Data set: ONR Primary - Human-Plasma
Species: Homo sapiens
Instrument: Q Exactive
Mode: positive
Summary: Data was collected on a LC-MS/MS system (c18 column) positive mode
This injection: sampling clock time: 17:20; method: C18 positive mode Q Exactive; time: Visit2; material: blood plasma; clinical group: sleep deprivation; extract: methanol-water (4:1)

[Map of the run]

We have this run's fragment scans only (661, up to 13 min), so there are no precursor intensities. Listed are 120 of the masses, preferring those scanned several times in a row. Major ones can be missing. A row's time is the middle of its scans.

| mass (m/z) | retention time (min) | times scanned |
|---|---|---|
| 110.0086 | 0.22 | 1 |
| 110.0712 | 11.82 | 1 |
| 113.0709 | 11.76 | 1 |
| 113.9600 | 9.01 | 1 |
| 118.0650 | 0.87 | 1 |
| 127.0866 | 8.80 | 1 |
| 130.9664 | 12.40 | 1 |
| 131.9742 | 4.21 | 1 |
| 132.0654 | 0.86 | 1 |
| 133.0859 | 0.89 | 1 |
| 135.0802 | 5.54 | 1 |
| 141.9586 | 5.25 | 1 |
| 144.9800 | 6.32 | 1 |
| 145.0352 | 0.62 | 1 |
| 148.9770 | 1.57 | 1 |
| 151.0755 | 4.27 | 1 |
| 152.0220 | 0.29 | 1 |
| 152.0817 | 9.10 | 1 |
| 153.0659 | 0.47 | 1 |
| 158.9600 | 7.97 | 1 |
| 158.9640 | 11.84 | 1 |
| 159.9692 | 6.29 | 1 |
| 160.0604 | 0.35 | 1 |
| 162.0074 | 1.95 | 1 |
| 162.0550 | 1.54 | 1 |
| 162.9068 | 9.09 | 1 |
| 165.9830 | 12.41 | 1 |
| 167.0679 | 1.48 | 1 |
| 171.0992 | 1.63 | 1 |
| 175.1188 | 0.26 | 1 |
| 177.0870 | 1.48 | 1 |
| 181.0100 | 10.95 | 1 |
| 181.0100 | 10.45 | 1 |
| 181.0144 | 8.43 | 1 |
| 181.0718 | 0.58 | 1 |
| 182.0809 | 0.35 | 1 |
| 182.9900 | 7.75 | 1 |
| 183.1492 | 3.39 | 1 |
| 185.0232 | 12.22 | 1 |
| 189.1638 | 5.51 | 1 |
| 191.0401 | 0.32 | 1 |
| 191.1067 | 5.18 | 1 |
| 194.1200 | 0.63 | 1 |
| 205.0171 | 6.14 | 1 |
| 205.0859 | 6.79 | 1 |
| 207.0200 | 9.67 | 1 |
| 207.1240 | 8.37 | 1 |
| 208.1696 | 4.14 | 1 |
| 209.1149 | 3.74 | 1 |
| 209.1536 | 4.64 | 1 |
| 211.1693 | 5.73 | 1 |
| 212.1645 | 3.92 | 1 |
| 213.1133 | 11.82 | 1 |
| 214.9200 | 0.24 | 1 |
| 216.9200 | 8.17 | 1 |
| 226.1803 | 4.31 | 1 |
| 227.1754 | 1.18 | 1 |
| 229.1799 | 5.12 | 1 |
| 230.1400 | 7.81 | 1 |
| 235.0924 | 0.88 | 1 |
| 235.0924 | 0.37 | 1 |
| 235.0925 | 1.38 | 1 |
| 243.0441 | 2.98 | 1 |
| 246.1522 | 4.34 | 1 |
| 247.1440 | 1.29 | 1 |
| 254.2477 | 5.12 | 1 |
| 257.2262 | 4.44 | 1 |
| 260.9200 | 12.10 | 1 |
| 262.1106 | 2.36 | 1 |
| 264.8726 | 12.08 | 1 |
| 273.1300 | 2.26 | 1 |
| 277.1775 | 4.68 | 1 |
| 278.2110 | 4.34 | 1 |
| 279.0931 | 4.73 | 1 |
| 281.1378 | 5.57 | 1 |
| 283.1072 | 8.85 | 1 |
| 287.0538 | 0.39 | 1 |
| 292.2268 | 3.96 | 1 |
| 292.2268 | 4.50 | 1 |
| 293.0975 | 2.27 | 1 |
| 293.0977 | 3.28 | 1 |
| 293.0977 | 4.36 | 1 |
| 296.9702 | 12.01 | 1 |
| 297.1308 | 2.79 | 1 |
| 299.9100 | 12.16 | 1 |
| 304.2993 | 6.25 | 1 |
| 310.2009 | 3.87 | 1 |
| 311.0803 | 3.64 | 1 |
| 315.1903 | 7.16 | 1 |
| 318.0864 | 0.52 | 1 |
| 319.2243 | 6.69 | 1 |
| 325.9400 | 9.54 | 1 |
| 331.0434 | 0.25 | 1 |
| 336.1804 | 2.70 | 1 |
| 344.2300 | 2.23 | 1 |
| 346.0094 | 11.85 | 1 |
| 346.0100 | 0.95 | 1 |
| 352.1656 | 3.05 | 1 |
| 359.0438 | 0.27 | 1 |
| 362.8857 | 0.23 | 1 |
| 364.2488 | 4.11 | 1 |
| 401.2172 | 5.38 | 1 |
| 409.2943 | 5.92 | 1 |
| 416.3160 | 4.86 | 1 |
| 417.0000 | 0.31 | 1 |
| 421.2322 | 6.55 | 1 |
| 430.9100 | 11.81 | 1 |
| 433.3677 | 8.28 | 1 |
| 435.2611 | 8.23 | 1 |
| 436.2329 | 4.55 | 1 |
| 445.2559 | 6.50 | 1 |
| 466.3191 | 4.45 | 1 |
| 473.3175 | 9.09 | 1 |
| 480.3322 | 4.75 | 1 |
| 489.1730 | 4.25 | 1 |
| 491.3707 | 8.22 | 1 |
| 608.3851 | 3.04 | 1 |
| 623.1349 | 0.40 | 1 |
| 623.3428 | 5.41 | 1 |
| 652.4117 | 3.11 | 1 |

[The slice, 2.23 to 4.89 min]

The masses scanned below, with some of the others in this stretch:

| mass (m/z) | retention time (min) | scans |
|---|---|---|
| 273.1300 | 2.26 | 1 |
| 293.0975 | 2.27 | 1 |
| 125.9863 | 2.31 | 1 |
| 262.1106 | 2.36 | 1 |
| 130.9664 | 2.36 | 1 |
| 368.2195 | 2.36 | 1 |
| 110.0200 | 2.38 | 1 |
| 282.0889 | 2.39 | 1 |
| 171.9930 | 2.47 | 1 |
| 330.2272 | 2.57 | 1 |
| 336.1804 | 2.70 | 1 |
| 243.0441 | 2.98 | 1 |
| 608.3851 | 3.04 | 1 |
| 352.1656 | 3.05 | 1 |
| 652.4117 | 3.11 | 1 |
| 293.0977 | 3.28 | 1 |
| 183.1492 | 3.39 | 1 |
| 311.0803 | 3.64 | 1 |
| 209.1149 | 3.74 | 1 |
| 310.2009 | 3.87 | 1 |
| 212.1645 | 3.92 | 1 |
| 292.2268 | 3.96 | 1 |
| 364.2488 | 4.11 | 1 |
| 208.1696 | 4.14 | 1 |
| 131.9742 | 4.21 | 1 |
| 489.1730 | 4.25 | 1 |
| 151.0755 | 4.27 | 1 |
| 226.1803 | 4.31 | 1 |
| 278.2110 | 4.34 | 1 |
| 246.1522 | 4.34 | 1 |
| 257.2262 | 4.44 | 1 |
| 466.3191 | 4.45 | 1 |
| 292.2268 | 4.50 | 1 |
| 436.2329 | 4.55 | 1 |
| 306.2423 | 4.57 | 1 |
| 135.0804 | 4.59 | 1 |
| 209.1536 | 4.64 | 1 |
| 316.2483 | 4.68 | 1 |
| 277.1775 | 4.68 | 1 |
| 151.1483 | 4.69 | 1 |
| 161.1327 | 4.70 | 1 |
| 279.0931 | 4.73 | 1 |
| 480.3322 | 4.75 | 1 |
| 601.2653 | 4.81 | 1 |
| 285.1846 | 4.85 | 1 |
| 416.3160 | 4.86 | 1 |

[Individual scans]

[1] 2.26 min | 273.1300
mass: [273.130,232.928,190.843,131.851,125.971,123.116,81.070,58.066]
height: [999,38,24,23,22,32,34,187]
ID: Reads as inorganic or metal-containing ion. This scan alone may not settle the call.

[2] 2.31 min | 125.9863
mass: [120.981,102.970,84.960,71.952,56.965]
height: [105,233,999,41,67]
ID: Probably not a sample metabolite as such: calcium adduct ion, CaC3H4NO2+.

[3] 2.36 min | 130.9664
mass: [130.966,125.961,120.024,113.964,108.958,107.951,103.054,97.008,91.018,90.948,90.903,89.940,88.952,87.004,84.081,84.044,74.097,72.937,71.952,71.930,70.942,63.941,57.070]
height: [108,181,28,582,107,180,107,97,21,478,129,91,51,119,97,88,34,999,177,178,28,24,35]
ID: Reads as inorganic or metal-containing ion.

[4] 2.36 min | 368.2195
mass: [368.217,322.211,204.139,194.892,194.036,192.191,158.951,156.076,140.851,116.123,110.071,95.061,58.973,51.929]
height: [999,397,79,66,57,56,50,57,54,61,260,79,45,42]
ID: Ion formula probably C18H30N3O5+. This scan alone may not settle the call.
Peak formulas, by exact mass:
95.061: C5H7N2+
110.071: C5H8N3+
156.076: C6H10N3O2+
322.211: C17H28N3O3+ (CH2O2 lost)
368.217: C18H30N3O5+ (precursor)

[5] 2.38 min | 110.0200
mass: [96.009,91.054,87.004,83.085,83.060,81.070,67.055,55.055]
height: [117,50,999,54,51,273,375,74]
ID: Reads as inorganic or metal-containing ion. This scan alone may not settle the call.

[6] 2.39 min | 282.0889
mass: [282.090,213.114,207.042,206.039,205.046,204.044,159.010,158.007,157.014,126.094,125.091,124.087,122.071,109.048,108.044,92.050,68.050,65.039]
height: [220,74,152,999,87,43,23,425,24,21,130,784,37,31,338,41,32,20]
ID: By mass alone: 124.087 C6H10N3+, 108.044 C6H6NO+. No formula scored well. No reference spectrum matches.

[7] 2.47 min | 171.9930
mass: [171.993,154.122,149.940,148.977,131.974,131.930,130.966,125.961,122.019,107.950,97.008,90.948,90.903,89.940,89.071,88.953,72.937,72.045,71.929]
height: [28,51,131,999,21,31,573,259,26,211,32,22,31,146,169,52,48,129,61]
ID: Reads as inorganic or metal-containing ion.

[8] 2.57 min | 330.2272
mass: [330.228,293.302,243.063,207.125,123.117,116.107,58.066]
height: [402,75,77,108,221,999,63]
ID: Ion formula probably C17H32NO5+. This scan alone may not settle the call.
Possible structures for C17H31NO5 [M+H]+ (probability):
CCOCCCN(CC(C)C(=O)OC)C(=O)C(C)OCC1CC1, p=9%
CCOCCCN(CC(C)C(=O)O)C(=O)C(C)C1CCOCC1, p=3%
none of these, p=88%
Peak formulas, by exact mass:
58.066: C3H8N+
116.107: C6H14NO+
123.117: C9H15+
330.228: C17H32NO5+ (precursor)

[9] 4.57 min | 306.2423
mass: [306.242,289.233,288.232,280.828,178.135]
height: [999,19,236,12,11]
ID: Composition C19H32NO2+; not identified further.
Peak formulas, by exact mass:
288.232: C19H30NO+ (H2O lost)
306.242: C19H32NO2+ (precursor)

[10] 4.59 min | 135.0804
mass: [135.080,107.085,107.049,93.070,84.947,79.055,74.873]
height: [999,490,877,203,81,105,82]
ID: Composition C9H11O+; not identified further.
Peak formulas, by exact mass:
79.055: C6H7+ (C3H4O lost)
93.070: C7H9+ (C2H2O lost)
107.049: C7H7O+ (C2H4 lost)
107.085: C8H11+ (CO lost)
135.080: C9H11O+ (precursor)

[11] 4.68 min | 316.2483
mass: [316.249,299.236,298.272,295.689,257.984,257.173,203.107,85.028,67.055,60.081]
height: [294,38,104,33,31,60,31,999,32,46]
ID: Lipid: CAR 10:0 (C17H33NO4, [M+H]+). Branching and the place of the chain on the backbone are not determined.
Peak formulas, by exact mass:
60.081: C3H10N+
85.028: C4H5O2+
316.249: C17H34NO4+ (precursor)

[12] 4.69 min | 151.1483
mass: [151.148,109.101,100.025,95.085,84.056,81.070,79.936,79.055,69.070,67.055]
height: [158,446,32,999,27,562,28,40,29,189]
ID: Composition C11H19+; not identified further.
Peak formulas, by exact mass:
67.055: C5H7+ (C6H12 lost)
81.070: C6H9+ (C5H10 lost)
95.085: C7H11+ (C4H8 lost)
109.101: C8H13+ (C3H6 lost)
151.148: C11H19+ (precursor)

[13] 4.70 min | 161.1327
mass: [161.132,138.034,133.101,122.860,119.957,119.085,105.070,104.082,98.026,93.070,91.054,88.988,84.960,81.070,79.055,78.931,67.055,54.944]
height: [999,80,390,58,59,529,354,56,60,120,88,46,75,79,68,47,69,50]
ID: Composition C12H17+; not identified further.
Possible structures for C12H18O [M+H-H2O]+ (probability):
CC1(C)C2CC=C(C3(O)CC3)C1C2, p=10%
2-ethenyl-6-ethylidenebicyclo[2.2.2]octan-2-ol, C=CC1(O)CC2CCC1C(=CC)C2, p=8%
none of these, p=82%
Peak formulas, by exact mass:
67.055: C5H7+ (C7H10 lost)
79.055: C6H7+ (C6H10 lost)
81.070: C6H9+ (C6H8 lost)
91.054: C7H7+ (C5H10 lost)
93.070: C7H9+ (C5H8 lost)
105.070: C8H9+ (C4H8 lost)
119.085: C9H11+ (C3H6 lost)
133.101: C10H13+ (C2H4 lost)
161.132: C12H17+ (precursor)

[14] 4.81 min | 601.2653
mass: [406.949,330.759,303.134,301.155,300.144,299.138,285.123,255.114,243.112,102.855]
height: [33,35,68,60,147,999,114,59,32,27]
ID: Ion C33H37N4O7+, likely [M+H]+ of C33H36N4O7; structure open. Likely class: Tetrapyrroles and derivatives.
Peak formulas, by exact mass:
255.114: C15H15N2O2+
285.123: C16H17N2O3+
299.138: C17H19N2O3+
301.155: C17H21N2O3+
303.134: C16H19N2O4+

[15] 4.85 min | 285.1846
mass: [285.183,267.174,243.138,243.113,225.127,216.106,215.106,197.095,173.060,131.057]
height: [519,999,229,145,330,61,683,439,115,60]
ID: Composition C19H25O2+; not identified further.
Peak formulas, by exact mass:
173.060: C11H9O2+
197.095: C14H13O+ (C5H12O lost)
215.106: C14H15O2+ (C5H10 lost)
225.127: C16H17O+ (C3H8O lost)
243.138: C16H19O2+ (C3H6 lost)
267.174: C19H23O+ (H2O lost)
285.183: C19H25O2+ (precursor)

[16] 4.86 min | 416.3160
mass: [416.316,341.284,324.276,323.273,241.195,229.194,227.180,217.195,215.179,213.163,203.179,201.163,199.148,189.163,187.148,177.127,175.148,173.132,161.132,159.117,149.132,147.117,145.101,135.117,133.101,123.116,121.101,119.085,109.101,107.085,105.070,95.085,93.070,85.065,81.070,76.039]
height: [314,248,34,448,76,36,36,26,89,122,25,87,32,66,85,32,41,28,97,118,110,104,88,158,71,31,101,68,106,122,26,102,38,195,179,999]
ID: Composition C26H42NO3+; not identified further. Likely class: Steroids and steroid derivatives.
Peak formulas, by exact mass:
76.039: C2H6NO2+
81.070: C6H9+
85.065: C5H9O+
95.085: C7H11+
107.085: C8H11+
109.101: C8H13+
119.085: C9H11+
121.101: C9H13+
133.101: C10H13+
135.117: C10H15+
145.101: C11H13+
147.117: C11H15+
149.132: C11H17+
159.117: C12H15+
161.132: C12H17+
175.148: C13H19+
187.148: C14H19+
189.163: C14H21+
201.163: C15H21+
213.163: C16H21+
215.179: C16H23+
241.195: C18H25+
323.273: C24H35+ (C2H7NO3 lost)
341.284: C24H37O+ (C2H5NO2 lost)
416.316: C26H42NO3+ (precursor)

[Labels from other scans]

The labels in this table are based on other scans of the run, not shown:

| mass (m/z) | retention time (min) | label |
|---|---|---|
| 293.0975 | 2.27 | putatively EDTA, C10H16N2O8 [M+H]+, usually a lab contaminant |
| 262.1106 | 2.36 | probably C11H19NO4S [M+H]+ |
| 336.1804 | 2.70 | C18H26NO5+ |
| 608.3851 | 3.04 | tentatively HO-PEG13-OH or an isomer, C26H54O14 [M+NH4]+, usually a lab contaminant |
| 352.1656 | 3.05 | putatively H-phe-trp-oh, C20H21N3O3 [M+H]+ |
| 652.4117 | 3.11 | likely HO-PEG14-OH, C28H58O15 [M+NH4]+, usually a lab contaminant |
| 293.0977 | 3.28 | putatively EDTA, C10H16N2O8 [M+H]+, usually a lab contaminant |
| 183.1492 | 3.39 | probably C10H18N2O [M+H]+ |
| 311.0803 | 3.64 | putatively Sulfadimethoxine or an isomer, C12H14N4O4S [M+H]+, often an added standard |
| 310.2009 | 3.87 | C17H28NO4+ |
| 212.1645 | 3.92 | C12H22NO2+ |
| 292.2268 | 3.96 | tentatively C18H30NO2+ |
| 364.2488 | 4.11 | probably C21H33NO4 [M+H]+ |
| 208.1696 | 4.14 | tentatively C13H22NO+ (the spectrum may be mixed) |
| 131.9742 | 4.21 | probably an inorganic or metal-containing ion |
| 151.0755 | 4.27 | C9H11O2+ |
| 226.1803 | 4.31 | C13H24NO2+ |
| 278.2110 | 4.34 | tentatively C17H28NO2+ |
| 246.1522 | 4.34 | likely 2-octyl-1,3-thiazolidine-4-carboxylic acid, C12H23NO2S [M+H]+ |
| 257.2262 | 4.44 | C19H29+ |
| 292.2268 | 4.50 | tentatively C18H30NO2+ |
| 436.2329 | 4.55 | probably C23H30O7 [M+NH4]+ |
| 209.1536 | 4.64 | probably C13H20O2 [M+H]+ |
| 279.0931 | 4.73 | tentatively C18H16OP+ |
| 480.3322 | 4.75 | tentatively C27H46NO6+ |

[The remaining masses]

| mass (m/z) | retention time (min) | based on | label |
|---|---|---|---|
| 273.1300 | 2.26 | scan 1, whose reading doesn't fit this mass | not assigned |
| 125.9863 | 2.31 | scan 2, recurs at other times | probably a calcium adduct ion (perhaps background, or a peak's tail) |
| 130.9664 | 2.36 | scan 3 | probably an inorganic or metal-containing ion |
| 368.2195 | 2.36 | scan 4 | tentatively C18H30N3O5+ |
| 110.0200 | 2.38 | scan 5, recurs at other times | probably an inorganic or metal-containing ion (perhaps background, or a peak's tail) |
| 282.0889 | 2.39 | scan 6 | not assigned |
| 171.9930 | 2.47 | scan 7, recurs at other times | probably an inorganic or metal-containing ion (perhaps background, or a peak's tail) |
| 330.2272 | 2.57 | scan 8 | tentatively C17H32NO5+ |
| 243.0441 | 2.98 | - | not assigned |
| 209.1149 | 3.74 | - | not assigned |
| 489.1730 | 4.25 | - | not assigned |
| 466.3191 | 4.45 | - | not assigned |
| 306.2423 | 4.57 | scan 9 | C19H32NO2+ |
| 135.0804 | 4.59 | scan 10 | C9H11O+ |
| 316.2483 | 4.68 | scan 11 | CAR 10:0, C17H33NO4 [M+H]+ |
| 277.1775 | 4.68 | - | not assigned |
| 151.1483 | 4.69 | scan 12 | C11H19+ |
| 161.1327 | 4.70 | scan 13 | C12H17+ |
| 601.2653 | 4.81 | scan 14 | probably C33H36N4O7 [M+H]+ |
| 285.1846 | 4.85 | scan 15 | C19H25O2+ |
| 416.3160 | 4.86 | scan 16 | C26H42NO3+ |